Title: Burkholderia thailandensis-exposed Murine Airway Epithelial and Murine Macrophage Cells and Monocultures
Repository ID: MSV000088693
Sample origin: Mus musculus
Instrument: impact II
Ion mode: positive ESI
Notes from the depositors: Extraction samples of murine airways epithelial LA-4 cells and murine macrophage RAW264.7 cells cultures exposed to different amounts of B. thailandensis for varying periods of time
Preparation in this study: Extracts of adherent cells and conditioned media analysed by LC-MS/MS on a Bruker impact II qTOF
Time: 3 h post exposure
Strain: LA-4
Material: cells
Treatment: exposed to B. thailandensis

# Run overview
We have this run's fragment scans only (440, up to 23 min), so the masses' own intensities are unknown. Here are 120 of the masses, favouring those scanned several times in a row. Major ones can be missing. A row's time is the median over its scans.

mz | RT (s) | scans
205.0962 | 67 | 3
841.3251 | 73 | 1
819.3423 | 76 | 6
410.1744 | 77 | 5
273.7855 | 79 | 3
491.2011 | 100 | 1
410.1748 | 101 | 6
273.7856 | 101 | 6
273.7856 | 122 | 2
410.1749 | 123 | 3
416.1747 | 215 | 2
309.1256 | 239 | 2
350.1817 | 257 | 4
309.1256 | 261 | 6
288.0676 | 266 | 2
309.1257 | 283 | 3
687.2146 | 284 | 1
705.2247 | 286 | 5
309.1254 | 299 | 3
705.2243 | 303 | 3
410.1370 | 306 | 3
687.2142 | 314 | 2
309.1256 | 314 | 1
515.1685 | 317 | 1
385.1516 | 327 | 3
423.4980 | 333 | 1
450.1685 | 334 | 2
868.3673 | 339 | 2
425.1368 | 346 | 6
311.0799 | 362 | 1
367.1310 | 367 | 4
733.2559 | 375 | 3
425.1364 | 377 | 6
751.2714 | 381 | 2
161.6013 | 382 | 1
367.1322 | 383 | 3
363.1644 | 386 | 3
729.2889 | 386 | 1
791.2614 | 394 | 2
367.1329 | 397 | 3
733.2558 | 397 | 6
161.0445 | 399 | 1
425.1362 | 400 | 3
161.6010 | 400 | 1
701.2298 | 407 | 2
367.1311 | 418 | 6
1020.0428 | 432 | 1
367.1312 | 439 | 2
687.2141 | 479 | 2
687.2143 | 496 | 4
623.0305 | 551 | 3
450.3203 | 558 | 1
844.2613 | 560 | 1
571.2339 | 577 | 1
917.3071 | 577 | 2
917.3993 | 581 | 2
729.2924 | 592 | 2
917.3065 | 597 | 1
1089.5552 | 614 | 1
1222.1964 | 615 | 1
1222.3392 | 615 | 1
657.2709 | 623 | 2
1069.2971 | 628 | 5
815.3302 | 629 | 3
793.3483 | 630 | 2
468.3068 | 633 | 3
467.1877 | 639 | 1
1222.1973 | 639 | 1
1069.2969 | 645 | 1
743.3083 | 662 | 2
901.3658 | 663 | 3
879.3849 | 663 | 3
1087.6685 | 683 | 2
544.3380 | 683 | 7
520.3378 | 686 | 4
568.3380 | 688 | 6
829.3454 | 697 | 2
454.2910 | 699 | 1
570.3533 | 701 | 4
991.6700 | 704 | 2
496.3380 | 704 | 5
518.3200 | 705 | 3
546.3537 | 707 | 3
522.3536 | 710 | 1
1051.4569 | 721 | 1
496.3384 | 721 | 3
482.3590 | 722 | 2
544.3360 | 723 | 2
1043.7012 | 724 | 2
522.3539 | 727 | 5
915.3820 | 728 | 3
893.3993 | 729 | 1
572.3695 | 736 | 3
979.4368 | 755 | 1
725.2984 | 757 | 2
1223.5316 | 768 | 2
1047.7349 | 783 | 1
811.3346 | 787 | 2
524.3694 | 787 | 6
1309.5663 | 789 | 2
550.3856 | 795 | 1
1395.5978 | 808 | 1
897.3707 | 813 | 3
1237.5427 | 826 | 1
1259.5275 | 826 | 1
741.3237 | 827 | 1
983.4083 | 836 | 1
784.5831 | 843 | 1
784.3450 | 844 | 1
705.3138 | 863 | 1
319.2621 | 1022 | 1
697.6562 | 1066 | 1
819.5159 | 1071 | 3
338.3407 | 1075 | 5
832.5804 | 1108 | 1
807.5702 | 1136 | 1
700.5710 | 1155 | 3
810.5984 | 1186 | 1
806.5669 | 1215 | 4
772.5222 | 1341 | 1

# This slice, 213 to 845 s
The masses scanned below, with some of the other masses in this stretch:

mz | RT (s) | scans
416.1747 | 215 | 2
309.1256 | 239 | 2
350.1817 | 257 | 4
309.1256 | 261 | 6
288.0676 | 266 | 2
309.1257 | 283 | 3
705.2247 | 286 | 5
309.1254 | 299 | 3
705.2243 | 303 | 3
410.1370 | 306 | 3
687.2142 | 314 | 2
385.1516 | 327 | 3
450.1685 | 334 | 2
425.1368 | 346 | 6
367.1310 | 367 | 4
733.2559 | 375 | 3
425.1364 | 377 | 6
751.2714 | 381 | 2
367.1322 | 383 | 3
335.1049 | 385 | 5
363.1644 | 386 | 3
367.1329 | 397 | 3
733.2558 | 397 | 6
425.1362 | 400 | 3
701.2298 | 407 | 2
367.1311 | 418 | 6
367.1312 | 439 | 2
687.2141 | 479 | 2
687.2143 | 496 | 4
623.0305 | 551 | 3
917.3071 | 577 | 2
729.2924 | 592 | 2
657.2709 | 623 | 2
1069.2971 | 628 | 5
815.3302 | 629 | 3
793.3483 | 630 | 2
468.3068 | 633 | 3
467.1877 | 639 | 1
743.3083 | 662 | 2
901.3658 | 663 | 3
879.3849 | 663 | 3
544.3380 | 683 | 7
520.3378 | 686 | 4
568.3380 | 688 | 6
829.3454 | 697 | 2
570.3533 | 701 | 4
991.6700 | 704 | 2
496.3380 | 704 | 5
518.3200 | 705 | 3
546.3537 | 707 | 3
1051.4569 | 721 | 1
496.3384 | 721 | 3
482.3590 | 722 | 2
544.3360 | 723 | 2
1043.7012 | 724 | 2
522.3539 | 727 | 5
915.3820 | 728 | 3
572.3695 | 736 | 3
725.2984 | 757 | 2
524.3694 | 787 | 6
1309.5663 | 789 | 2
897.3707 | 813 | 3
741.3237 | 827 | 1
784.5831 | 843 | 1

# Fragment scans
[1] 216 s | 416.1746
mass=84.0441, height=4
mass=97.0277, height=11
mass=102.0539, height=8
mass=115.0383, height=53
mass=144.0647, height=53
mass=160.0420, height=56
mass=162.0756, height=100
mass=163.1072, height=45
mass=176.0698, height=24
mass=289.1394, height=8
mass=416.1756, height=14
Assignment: Fragments with one fitting formula: 163.1072 C6H15N2O3+, 144.0647 C6H10NO3+, 115.0383 C5H7O3+, 102.0539 C4H8NO2+, 97.0277 C5H5O2+. Formula: undetermined. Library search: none.

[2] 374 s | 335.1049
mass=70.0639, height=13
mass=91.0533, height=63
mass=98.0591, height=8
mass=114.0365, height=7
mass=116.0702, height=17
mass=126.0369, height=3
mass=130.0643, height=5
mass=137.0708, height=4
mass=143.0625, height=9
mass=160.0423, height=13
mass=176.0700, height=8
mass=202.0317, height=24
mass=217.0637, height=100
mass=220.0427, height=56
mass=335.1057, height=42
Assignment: [M+H]+ of C16H18N2O4S; probably Penicillin G, CC1(C)SC2C(NC(=O)Cc3ccccc3)C(=O)N2C1C(=O)O or a near isomer. Likely class: Peptidomimetics.
Assigned peaks: 335.1057: C16H19N2O4S+ precursor; 217.0637: C8H13N2O3S+; 202.0317: C11H8NOS+; 176.0700: C10H10NO2+; 160.0423: C6H10NO2S+; 143.0625: C6H11N2S+; 130.0643: C9H8N+; 116.0702: C5H10NO2+; 114.0365: C5H8NS+; 98.0591: C5H8NO+; 91.0533: C7H7+; 70.0639: C4H8N+

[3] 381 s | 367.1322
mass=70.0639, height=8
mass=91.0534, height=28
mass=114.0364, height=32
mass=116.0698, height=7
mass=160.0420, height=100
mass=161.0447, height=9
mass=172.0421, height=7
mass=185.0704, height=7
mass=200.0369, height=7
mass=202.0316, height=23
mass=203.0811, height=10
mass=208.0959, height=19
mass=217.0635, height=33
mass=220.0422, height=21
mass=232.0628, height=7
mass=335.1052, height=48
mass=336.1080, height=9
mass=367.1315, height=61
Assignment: Tentative composition C17H23N2O5S+.
Assigned peaks: 367.1315: C17H23N2O5S+ precursor; 335.1052: C16H19N2O4S+; 232.0628: C9H14NO4S+; 220.0422: C11H10NO2S+; 208.0959: C11H14NO3+; 203.0811: C11H11N2O2+; 202.0316: C11H8NOS+; 200.0369: C8H10NO3S+; 185.0704: C11H9N2O+; 172.0421: C7H10NO2S+; 160.0420: C6H10NO2S+; 116.0698: C5H10NO2+; 114.0364: C5H8NS+; 91.0534: C7H7+; 70.0639: C4H8N+

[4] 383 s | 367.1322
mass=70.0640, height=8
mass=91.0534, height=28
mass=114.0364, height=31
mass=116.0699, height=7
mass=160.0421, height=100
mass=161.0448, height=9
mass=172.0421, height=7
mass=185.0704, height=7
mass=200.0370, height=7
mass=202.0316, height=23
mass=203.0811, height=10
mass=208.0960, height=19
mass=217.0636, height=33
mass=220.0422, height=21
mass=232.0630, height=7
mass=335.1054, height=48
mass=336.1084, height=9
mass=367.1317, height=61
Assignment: Tentative composition C17H23N2O5S+.
Assigned peaks: 367.1317: C17H23N2O5S+ precursor; 232.0630: C9H14NO4S+; 220.0422: C11H10NO2S+; 208.0960: C11H14NO3+; 203.0811: C11H11N2O2+; 202.0316: C11H8NOS+; 200.0370: C8H10NO3S+; 185.0704: C11H9N2O+; 172.0421: C7H10NO2S+; 160.0421: C6H10NO2S+; 116.0699: C5H10NO2+; 114.0364: C5H8NS+; 91.0534: C7H7+; 70.0640: C4H8N+

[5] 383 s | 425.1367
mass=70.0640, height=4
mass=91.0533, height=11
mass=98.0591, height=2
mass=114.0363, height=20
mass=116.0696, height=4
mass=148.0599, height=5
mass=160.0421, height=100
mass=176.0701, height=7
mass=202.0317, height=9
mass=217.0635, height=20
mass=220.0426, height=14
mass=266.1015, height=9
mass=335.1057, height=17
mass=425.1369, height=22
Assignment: Tentatively Furbucillin, CC(C)CC(OC(=O)c1ccco1)C(=O)NC1C(=O)N2C1SC(C)(C)C2C(=O)O or a related isomer (C19H24N2O7S, [M+H]+). This scan alone may not settle the call.
Assigned peaks: 425.1369: C19H25N2O7S+ precursor; 266.1015: C13H16NO5+; 202.0317: C11H8NOS+; 176.0701: C10H10NO2+; 160.0421: C6H10NO2S+; 148.0599: C5H10NO4+; 116.0696: C5H10NO2+; 114.0363: C5H8NS+; 91.0533: C7H7+

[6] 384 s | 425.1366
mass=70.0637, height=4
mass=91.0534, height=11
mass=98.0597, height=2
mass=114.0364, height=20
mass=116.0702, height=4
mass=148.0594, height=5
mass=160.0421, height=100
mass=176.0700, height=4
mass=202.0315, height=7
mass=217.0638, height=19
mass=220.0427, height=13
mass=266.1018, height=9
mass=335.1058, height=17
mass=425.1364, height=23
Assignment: Tentatively Furbucillin, CC(C)CC(OC(=O)c1ccco1)C(=O)NC1C(=O)N2C1SC(C)(C)C2C(=O)O or a related isomer (C19H24N2O7S, [M+H]+). This scan alone may not settle the call.
Assigned peaks: 425.1364: C19H25N2O7S+ precursor; 202.0315: C11H8NOS+; 176.0700: C10H10NO2+; 160.0421: C6H10NO2S+; 148.0594: C5H10NO4+; 116.0702: C5H10NO2+; 114.0364: C5H8NS+; 91.0534: C7H7+

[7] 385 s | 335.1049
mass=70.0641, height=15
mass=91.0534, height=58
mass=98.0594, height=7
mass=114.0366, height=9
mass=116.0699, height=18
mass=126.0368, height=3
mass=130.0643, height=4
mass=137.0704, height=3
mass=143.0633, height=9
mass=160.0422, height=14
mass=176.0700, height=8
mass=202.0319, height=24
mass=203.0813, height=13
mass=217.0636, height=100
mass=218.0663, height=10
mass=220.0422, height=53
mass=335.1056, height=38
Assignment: [M+H]+ of C16H18N2O4S; probably Penicillin G, CC1(C)SC2C(NC(=O)Cc3ccccc3)C(=O)N2C1C(=O)O or a near isomer. Likely class: Peptidomimetics.
Assigned peaks: 335.1056: C16H19N2O4S+ precursor; 220.0422: C11H10NO2S+; 217.0636: C8H13N2O3S+; 203.0813: C11H11N2O2+; 202.0319: C11H8NOS+; 176.0700: C10H10NO2+; 160.0422: C6H10NO2S+; 143.0633: C6H11N2S+; 116.0699: C5H10NO2+; 114.0366: C5H8NS+; 98.0594: C5H8NO+; 91.0534: C7H7+; 70.0641: C4H8N+

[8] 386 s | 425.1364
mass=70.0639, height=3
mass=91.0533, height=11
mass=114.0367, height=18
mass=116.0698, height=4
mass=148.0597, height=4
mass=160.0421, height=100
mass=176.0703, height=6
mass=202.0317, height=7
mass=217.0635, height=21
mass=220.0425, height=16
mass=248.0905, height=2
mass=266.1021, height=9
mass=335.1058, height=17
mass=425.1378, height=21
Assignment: Tentatively Furbucillin, CC(C)CC(OC(=O)c1ccco1)C(=O)NC1C(=O)N2C1SC(C)(C)C2C(=O)O or a related isomer (C19H24N2O7S, [M+H]+). This scan alone may not settle the call.
Assigned peaks: 425.1378: C19H25N2O7S+ precursor; 202.0317: C11H8NOS+; 176.0703: C10H10NO2+; 160.0421: C6H10NO2S+; 148.0597: C5H10NO4+; 114.0367: C5H8NS+; 91.0533: C7H7+

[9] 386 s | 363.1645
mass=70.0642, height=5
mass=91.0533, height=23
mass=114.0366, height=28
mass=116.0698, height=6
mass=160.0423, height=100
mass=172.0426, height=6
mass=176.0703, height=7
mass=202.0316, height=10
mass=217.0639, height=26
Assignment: Fragments with one fitting formula: 116.0698 C5H10NO2+, 91.0533 C7H7+, 70.0642 C4H8N+. Possible markers: 91.0533 (benzyl or tropylium). Formula: undetermined. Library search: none.

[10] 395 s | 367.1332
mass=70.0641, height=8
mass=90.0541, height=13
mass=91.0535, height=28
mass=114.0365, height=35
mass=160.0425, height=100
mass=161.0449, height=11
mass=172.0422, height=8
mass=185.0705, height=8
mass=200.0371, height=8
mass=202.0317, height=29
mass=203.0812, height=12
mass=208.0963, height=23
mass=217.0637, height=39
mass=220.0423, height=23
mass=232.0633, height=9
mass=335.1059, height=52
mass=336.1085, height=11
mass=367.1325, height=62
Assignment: Mass differences fit CH4O to 335.1059. Fragments with one fitting formula: 91.0535 C7H7+, 90.0541 C3H8NO2+. Possible markers: 91.0535 (benzyl or tropylium). Formula: undetermined. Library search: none.

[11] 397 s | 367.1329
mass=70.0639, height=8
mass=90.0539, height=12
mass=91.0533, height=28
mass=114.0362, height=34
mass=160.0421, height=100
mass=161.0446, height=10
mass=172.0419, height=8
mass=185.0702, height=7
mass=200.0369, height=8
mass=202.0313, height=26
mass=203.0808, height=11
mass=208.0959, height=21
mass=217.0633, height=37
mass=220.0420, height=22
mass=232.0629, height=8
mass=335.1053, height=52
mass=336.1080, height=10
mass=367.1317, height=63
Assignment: Tentative composition C17H23N2O5S+.
Assigned peaks: 367.1317: C17H23N2O5S+ precursor; 335.1053: C16H19N2O4S+; 232.0629: C9H14NO4S+; 220.0420: C11H10NO2S+; 208.0959: C11H14NO3+; 203.0808: C11H11N2O2+; 202.0313: C11H8NOS+; 200.0369: C8H10NO3S+; 185.0702: C11H9N2O+; 172.0419: C7H10NO2S+; 160.0421: C6H10NO2S+; 114.0362: C5H8NS+; 91.0533: C7H7+; 90.0539: C3H8NO2+; 70.0639: C4H8N+

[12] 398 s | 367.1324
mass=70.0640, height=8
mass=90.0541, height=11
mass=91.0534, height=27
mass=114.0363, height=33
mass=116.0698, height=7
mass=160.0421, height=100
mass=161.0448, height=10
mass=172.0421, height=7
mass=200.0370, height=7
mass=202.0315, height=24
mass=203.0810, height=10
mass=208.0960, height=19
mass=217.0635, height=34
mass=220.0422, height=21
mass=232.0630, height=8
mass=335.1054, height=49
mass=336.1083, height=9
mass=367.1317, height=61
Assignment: Tentative composition C17H23N2O5S+.
Assigned peaks: 367.1317: C17H23N2O5S+ precursor; 232.0630: C9H14NO4S+; 220.0422: C11H10NO2S+; 208.0960: C11H14NO3+; 203.0810: C11H11N2O2+; 202.0315: C11H8NOS+; 200.0370: C8H10NO3S+; 172.0421: C7H10NO2S+; 160.0421: C6H10NO2S+; 116.0698: C5H10NO2+; 114.0363: C5H8NS+; 91.0534: C7H7+; 90.0541: C3H8NO2+; 70.0640: C4H8N+

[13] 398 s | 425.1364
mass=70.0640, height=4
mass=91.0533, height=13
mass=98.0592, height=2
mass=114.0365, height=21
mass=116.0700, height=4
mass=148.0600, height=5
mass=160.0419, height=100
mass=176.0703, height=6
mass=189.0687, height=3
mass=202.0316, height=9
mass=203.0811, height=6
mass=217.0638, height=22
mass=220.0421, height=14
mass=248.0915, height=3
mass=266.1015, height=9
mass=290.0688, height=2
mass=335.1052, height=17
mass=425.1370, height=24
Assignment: Tentatively Furbucillin, CC(C)CC(OC(=O)c1ccco1)C(=O)NC1C(=O)N2C1SC(C)(C)C2C(=O)O or a related isomer (C19H24N2O7S, [M+H]+). This scan alone may not settle the call.
Assigned peaks: 425.1370: C19H25N2O7S+ precursor; 335.1052: C16H19N2O4S+; 266.1015: C13H16NO5+; 220.0421: C11H10NO2S+; 203.0811: C11H11N2O2+; 202.0316: C11H8NOS+; 176.0703: C10H10NO2+; 160.0419: C6H10NO2S+; 148.0600: C5H10NO4+; 116.0700: C5H10NO2+; 114.0365: C5H8NS+; 91.0533: C7H7+; 70.0640: C4H8N+

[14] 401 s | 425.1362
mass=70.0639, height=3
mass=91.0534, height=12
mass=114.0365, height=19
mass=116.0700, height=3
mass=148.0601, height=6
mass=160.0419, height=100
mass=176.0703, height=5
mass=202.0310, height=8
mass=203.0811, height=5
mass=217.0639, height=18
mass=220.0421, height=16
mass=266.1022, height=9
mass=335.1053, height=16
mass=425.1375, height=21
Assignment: Tentatively Furbucillin, CC(C)CC(OC(=O)c1ccco1)C(=O)NC1C(=O)N2C1SC(C)(C)C2C(=O)O or a related isomer (C19H24N2O7S, [M+H]+). This scan alone may not settle the call.
Assigned peaks: 425.1375: C19H25N2O7S+ precursor; 220.0421: C11H10NO2S+; 217.0639: C16H9O+; 203.0811: C11H11N2O2+; 202.0310: C11H8NOS+; 176.0703: C10H10NO2+; 160.0419: C6H10NO2S+; 148.0601: C5H10NO4+; 114.0365: C5H8NS+; 91.0534: C7H7+

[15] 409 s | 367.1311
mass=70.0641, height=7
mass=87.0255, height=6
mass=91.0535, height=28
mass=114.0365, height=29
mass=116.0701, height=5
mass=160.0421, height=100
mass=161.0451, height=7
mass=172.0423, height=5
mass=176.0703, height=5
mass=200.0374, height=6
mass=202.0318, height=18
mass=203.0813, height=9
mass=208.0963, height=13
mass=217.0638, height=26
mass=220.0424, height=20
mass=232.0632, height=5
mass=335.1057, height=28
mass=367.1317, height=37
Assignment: Likely COC(=O)C(NC(=O)Cc1ccccc1)C1NC(C(=O)O)C(C)(C)S1 (C17H22N2O5S, [M+H]+).
Assigned peaks: 367.1317: C17H23N2O5S+ precursor; 232.0632: C9H14NO4S+ from *C(C(=O)OC)C1NC(C(=O)O)C(C)(C)S1; 208.0963: C11H14NO3+ from *C(NC(=O)Cc1ccccc1)C(=O)OC; 202.0318: C11H8NOS+; 200.0374: C8H10NO3S+; 176.0703: C10H10NO2+; 172.0423: C7H10NO2S+; 160.0421: C6H10NO2S+ from *C1NC(C(=O)O)C(C)(C)S1; 116.0701: C5H10NO2+; 114.0365: C5H8NS+; 91.0535: C7H7+ benzyl/tropylium; 87.0255: C4H7S+; 70.0641: C4H8N+
Ranked candidates for C17H22N2O5S [M+H]+: COC(=O)C(NC(=O)Cc1ccccc1)C1NC(C(=O)O)C(C)(C)S1: 0.70; none of these: 0.30

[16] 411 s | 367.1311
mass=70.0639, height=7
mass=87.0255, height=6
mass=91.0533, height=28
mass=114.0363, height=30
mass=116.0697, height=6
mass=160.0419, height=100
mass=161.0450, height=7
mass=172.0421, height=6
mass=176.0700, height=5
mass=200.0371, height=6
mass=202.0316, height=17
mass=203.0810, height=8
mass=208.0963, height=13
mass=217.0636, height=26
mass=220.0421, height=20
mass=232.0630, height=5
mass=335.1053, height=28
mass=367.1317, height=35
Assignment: [M+H]+ of C17H22N2O5S; best candidate, uncertain: COC(=O)C(NC(=O)Cc1ccccc1)C1NC(C(=O)O)C(C)(C)S1. Likely class: Carboxylic acids and derivatives.
Assigned peaks: 367.1317: C17H23N2O5S+ precursor; 232.0630: C9H14NO4S+; 220.0421: C11H10NO2S+; 208.0963: C11H14NO3+; 203.0810: C11H11N2O2+; 202.0316: C11H8NOS+; 200.0371: C8H10NO3S+; 176.0700: C10H10NO2+; 172.0421: C7H10NO2S+; 160.0419: C6H10NO2S+; 116.0697: C5H10NO2+; 114.0363: C5H8NS+; 91.0533: C7H7+; 87.0255: C4H7S+; 70.0639: C4H8N+
Ranked candidates for C17H22N2O5S [M+H]+: COC(=O)C(NC(=O)Cc1ccccc1)C1NC(C(=O)O)C(C)(C)S1: 0.70; none of these: 0.30

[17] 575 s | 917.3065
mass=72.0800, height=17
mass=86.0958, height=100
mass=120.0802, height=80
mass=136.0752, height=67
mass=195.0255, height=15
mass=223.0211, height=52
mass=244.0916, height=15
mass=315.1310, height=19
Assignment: Fragments with one fitting formula: 136.0752 C8H10NO+, 120.0802 C8H10N+, 86.0958 C5H12N+, 72.0800 C4H10N+. Possible markers: 136.0752 (tyrosine immonium), 120.0802 (phenylalanine immonium), 86.0958 (leucine or isoleucine immonium). Formula: undetermined. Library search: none.

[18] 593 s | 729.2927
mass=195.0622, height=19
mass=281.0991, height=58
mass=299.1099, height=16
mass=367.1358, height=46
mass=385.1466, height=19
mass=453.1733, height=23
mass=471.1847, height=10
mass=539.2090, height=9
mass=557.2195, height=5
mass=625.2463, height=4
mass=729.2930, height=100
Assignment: Likely formula C32H50O17 ([M+Na]+, ion C32H50NaO17+).
Assigned peaks: 729.2930: C32H50NaO17+ precursor; 625.2463: C30H41O14+; 557.2195: C26H37O13+; 539.2090: C26H35O12+; 471.1847: C22H31O11+; 453.1733: C22H29O10+; 385.1466: C18H25O9+; 367.1358: C18H23O8+; 299.1099: C14H19O7+; 195.0622: C8H12NaO4+
Ranked candidates for C32H50O17 [M+Na]+: CC(O)CC(=O)OC(C)CC(=O)OC(C)CC(=O)OC(C)CC(=O)OC(C)CC(=O)OC(C)CC(=O)OC(C)CC(=O)OC(C)CC(=O)O (in silico): 0.23; none of these: 0.77

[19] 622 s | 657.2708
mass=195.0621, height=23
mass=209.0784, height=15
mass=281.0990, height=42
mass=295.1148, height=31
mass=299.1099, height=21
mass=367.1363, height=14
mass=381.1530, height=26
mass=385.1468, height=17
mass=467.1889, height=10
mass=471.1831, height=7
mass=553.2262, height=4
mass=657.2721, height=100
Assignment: Likely formula C29H46O15 ([M+Na]+, ion C29H46NaO15+).
Assigned peaks: 657.2721: C29H46NaO15+ precursor; 553.2262: C27H37O12+; 471.1831: C22H31O11+; 467.1889: C23H31O10+; 385.1468: C18H25O9+; 381.1530: C19H25O8+; 367.1363: C18H23O8+; 299.1099: C14H19O7+; 295.1148: C15H19O6+; 195.0621: C8H12NaO4+
Ranked candidates for C29H46O15 [M+Na]+: COC(=O)CC(C)OC(=O)CC(C)OC(=O)CC(C)OC(=O)CC(C)OC(=O)CC(C)OC(=O)CC(C)OC(=O)CC(C)O (in silico): 0.18; none of these: 0.82

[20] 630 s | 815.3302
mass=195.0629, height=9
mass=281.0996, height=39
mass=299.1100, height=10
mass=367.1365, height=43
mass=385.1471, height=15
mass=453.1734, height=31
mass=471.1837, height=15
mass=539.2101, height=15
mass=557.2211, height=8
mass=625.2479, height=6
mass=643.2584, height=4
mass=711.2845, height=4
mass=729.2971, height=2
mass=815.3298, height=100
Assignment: Likely CC(O)CC(=O)OC(C)CC(=O)OC(C)CC(=O)OC(C)CC(=O)OC(C)CC(=O)OC(C)CC(=O)OC(C)CC(=O)OC(C)CC(=O)OC(C)CC(=O)O (C36H56O19, [M+Na]+). Likely class: Carboxylic acids and derivatives.
Assigned peaks: 815.3298: C36H56NaO19+ precursor; 557.2211: C26H37O13+; 539.2101: C26H35O12+; 471.1837: C22H31O11+; 453.1734: C22H29O10+; 385.1471: C18H25O9+; 367.1365: C18H23O8+; 299.1100: C14H19O7+; 281.0996: C14H17O6+
Ranked candidates for C36H56O19 [M+Na]+: CC(O)CC(=O)OC(C)CC(=O)OC(C)CC(=O)OC(C)CC(=O)OC(C)CC(=O)OC(C)CC(=O)OC(C)CC(=O)OC(C)CC(=O)OC(C)CC(=O)O: 0.79; none of these: 0.21

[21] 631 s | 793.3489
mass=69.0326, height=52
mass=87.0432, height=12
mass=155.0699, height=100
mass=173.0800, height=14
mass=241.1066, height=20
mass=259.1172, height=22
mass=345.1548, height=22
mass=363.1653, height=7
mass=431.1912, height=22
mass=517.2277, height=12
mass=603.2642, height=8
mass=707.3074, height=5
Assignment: Elutes with scan 20, and the two masses fit one molecule, C36H56O19, as [M+Na]+ there and [M+H]+ here. Likely CC(O)CC(=O)OC(C)CC(=O)OC(C)CC(=O)OC(C)CC(=O)OC(C)CC(=O)OC(C)CC(=O)OC(C)CC(=O)OC(C)CC(=O)OC(C)CC(=O)O (C36H56O19, [M+H]+). Likely class: Carboxylic acids and derivatives.
Assigned peaks: 707.3074: C32H51O17+; 241.1066: C12H17O5+; 173.0800: C8H13O4+; 155.0699: C8H11O3+; 87.0432: C4H7O2+; 69.0326: C4H5O+
Ranked candidates for C36H56O19 [M+H]+: CC(O)CC(=O)OC(C)CC(=O)OC(C)CC(=O)OC(C)CC(=O)OC(C)CC(=O)OC(C)CC(=O)OC(C)CC(=O)OC(C)CC(=O)OC(C)CC(=O)O: 0.71; none of these: 0.29

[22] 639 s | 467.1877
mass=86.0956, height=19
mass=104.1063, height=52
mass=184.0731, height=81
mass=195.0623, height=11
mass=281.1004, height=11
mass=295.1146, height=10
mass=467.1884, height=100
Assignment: Fragments with one fitting formula: 104.1063 C5H14NO+, 86.0956 C5H12N+. Possible markers: 104.1063 (choline). Formula: undetermined. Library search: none.

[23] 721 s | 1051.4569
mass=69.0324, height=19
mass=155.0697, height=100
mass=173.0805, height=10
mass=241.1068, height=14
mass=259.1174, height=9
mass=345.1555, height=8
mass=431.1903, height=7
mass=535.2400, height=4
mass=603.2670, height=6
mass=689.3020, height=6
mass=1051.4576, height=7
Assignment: Likely formula C48H74O25 ([M+H]+, ion C48H75O25+).
Assigned peaks: 1051.4576: C48H75O25+ precursor; 689.3020: C25H53O21+; 173.0805: C8H13O4+; 155.0697: C8H11O3+; 69.0324: C4H5O+
Ranked candidates for C48H74O25 [M+H]+: CC(O)CC(=O)OC(C)CC(=O)OC(C)CC(=O)OC(C)CC(=O)OC(C)CC(=O)OC(C)CC(=O)OC(C)CC(=O)OC(C)CC(=O)OC(C)CC(=O)OC(C)CC(=O)OC(C)CC(=O)OC(C)CC(=O)O (in silico): 0.17; none of these: 0.83

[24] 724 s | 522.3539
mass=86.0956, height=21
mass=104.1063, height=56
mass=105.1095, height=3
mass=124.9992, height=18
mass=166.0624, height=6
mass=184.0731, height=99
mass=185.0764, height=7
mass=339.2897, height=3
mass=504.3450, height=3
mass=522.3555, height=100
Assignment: LPC 18:1, C26H52NO7P, [M+H]+; lysophosphatidylcholine by its class-specific fragments.
Assigned peaks: 522.3555: C26H53NO7P+ precursor; 184.0731: C5H15NO4P+; 166.0624: C5H13NO3P+; 124.9992: C2H6O4P+; 104.1063: C5H14NO+; 86.0956: C5H12N+

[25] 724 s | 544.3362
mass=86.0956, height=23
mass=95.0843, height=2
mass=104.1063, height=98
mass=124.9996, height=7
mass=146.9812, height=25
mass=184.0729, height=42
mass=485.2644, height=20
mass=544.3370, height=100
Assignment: Appears at about the same time as scan 24, and the two masses fit one molecule, C26H52NO7P, as [M+H]+ there and [M+Na]+ here. Without that clue: Tentatively the lipid LPC 20:4 (C28H50NO7P, [M+H]+).
Assigned peaks: 544.3370: C28H51NO7P+ precursor; 485.2644: C25H42O7P+; 184.0729: C5H15NO4P+; 124.9996: C2H6O4P+; 104.1063: C5H14NO+; 86.0956: C5H12N+

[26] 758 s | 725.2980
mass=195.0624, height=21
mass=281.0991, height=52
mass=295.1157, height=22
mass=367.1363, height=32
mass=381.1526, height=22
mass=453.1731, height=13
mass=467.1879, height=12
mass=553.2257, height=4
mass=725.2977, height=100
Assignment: Candidate ion formulas, none certain: C29H50N4O15P+ 0.12. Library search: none.

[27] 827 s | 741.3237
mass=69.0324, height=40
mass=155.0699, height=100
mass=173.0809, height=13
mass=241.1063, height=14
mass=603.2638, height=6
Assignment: Fragments with one fitting formula: 173.0809 C9H9N4+, 155.0699 C8H11O3+. Formula: undetermined. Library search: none.

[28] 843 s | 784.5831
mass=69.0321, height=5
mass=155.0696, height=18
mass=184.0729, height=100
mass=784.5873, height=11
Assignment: Likely formula C44H82NO8P ([M+H]+, ion C44H83NO8P+). Likely class: Glycerophospholipids.
Assigned peaks: 784.5873: C44H83NO8P+ precursor; 184.0729: C5H15NO4P+; 155.0696: C8H11O3+; 69.0321: C4H5O+

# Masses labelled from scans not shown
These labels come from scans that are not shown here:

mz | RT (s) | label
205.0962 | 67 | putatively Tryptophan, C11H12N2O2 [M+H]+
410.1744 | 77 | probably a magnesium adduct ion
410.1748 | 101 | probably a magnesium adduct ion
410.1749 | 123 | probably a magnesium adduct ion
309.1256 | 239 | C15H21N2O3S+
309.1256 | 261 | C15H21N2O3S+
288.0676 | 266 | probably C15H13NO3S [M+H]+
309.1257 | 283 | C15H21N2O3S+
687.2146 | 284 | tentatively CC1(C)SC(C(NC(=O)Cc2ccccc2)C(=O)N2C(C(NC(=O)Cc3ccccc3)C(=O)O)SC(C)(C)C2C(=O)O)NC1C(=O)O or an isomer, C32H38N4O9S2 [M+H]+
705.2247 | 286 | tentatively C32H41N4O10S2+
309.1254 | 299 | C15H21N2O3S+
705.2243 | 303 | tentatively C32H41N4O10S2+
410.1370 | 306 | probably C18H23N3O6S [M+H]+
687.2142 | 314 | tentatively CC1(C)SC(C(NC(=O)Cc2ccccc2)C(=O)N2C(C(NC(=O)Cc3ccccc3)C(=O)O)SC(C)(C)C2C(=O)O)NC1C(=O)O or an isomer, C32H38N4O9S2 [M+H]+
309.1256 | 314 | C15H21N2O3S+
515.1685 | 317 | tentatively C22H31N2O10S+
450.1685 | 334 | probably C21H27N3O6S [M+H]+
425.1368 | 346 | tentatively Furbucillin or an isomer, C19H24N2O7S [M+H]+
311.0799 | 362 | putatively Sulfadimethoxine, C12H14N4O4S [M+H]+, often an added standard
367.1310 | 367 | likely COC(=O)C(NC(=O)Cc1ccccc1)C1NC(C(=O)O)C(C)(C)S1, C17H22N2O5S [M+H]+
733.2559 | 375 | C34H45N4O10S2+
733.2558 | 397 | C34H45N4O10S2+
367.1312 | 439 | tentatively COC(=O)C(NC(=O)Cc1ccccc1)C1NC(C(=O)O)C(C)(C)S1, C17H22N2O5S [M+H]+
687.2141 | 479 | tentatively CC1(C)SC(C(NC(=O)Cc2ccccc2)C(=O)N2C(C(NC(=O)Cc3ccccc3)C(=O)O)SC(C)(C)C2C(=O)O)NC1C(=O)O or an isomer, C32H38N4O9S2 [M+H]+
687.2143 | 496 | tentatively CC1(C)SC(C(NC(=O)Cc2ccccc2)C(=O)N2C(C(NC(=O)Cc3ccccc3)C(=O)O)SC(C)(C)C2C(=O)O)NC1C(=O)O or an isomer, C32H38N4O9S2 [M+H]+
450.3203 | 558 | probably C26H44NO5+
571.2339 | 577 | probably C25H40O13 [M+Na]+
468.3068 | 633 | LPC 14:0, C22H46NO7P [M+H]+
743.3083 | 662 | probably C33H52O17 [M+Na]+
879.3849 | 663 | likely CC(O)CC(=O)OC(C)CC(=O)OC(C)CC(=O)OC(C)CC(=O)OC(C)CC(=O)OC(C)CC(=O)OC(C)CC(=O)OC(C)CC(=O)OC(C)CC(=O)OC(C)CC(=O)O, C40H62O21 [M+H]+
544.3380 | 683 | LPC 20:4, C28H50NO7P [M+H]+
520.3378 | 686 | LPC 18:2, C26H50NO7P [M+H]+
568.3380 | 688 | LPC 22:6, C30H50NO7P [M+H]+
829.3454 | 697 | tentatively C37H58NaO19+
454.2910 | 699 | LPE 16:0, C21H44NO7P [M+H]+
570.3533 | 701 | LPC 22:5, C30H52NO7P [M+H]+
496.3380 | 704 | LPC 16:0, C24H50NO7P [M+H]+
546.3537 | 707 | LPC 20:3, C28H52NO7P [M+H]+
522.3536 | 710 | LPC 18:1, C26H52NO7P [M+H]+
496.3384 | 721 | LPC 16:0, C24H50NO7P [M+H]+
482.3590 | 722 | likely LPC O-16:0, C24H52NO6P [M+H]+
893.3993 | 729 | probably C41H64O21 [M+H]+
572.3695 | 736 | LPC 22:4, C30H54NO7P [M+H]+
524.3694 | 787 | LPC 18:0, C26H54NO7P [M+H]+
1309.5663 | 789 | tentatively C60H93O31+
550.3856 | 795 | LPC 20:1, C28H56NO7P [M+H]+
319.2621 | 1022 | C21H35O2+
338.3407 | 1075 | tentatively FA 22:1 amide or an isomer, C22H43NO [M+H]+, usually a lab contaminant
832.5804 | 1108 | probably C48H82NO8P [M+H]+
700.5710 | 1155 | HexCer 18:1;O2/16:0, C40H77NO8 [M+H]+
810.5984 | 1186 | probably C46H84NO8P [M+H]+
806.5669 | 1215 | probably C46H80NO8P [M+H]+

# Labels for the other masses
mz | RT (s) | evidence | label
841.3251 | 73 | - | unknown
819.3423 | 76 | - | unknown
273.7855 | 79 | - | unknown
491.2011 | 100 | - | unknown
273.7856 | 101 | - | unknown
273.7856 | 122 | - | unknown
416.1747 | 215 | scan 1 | unknown
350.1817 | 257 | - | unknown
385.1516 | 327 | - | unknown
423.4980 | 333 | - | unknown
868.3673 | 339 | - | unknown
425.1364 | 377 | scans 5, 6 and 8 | tentatively Furbucillin or an isomer, C19H24N2O7S [M+H]+
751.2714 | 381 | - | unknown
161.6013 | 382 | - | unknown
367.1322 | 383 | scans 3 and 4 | tentatively C17H23N2O5S+
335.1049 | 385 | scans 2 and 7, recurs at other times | likely Penicillin G or an isomer, C16H18N2O4S [M+H]+ (perhaps background, or a peak's tail)
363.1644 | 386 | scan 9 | unknown
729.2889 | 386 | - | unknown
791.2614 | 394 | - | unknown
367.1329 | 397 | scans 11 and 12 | tentatively C17H23N2O5S+
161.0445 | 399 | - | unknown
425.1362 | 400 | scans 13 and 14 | tentatively Furbucillin or an isomer, C19H24N2O7S [M+H]+
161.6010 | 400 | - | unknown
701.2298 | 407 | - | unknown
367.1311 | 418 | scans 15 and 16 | likely COC(=O)C(NC(=O)Cc1ccccc1)C1NC(C(=O)O)C(C)(C)S1, C17H22N2O5S [M+H]+
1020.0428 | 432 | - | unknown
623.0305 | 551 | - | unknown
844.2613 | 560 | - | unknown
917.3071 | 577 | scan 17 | unknown
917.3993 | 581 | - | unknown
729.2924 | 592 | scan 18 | probably C32H50O17 [M+Na]+
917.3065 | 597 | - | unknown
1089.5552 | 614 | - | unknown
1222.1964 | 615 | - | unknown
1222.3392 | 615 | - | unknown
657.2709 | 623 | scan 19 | probably C29H46O15 [M+Na]+
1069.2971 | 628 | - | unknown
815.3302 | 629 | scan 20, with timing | probably [M+Na]+ of the molecule that gives 793.3483 (C36H56O19), usually a lab contaminant
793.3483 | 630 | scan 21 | likely CC(O)CC(=O)OC(C)CC(=O)OC(C)CC(=O)OC(C)CC(=O)OC(C)CC(=O)OC(C)CC(=O)OC(C)CC(=O)OC(C)CC(=O)OC(C)CC(=O)O, C36H56O19 [M+H]+, usually a lab contaminant
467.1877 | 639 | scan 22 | unknown
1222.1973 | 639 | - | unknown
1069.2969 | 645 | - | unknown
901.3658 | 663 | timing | probably [M+Na]+ of the molecule that gives 879.3849 (C40H62O21)
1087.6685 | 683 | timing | probably [2M+H]+ of the molecule that gives 544.3380 (LPC 20:4)
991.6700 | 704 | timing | probably [2M+H]+ of the molecule that gives 496.3380 (LPC 16:0)
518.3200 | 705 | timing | probably [M+Na]+ of the molecule that gives 496.3380 (LPC 16:0)
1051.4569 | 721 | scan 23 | probably C48H74O25 [M+H]+
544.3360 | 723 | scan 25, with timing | tentatively LPC 20:4, C28H50NO7P [M+H]+, though it may just be [M+Na]+ of the molecule that gives 522.3539 (LPC 18:1)
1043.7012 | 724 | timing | probably [2M+H]+ of the molecule that gives 522.3539 (LPC 18:1)
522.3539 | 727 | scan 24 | LPC 18:1, C26H52NO7P [M+H]+
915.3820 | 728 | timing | probably [M+Na]+ of the molecule that gives 893.3993 (C41H64O21)
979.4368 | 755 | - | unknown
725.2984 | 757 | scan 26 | unknown
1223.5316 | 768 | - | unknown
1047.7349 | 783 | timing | probably [2M+H]+ of the molecule that gives 524.3694 (LPC 18:0)
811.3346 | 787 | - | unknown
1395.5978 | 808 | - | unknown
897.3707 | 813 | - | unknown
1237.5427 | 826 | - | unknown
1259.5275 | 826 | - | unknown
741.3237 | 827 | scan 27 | unknown
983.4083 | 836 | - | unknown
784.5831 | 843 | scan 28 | probably C44H82NO8P [M+H]+
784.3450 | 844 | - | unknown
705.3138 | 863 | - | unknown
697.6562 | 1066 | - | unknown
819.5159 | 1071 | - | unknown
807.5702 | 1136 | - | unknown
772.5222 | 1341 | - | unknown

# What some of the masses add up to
- At 630 s, 2 masses probably come from one molecule, likely CC(O)CC(=O)OC(C)CC(=O)OC(C)CC(=O)OC(C)CC(=O)OC(C)CC(=O)OC(C)CC(=O)OC(C)CC(=O)OC(C)CC(=O)OC(C)CC(=O)O (C36H56O19), usually a lab contaminant: 793.3483 [M+H]+ and 815.3302 [M+Na]+.
- At 663 s, 2 masses probably come from one molecule, likely CC(O)CC(=O)OC(C)CC(=O)OC(C)CC(=O)OC(C)CC(=O)OC(C)CC(=O)OC(C)CC(=O)OC(C)CC(=O)OC(C)CC(=O)OC(C)CC(=O)OC(C)CC(=O)O (C40H62O21): 879.3849 [M+H]+ and 901.3658 [M+Na]+.
- At 683 s, 2 masses probably come from one molecule, LPC 20:4 (C28H50NO7P): 544.3380 [M+H]+ and 1087.6685 [2M+H]+.
- At 704 s, 3 masses probably come from one molecule, LPC 16:0 (C24H50NO7P): 496.3380 [M+H]+, 518.3200 [M+Na]+ and 991.6700 [2M+H]+.
- At 727 s, 2 masses probably come from one molecule, LPC 18:1 (C26H52NO7P): 522.3539 [M+H]+ and 1043.7012 [2M+H]+.
- At 729 s, 2 masses probably come from one molecule, C41H64O21: 893.3993 [M+H]+ and 915.3820 [M+Na]+.
- At 787 s, 2 masses probably come from one molecule, LPC 18:0 (C26H54NO7P): 524.3694 [M+H]+ and 1047.7349 [2M+H]+.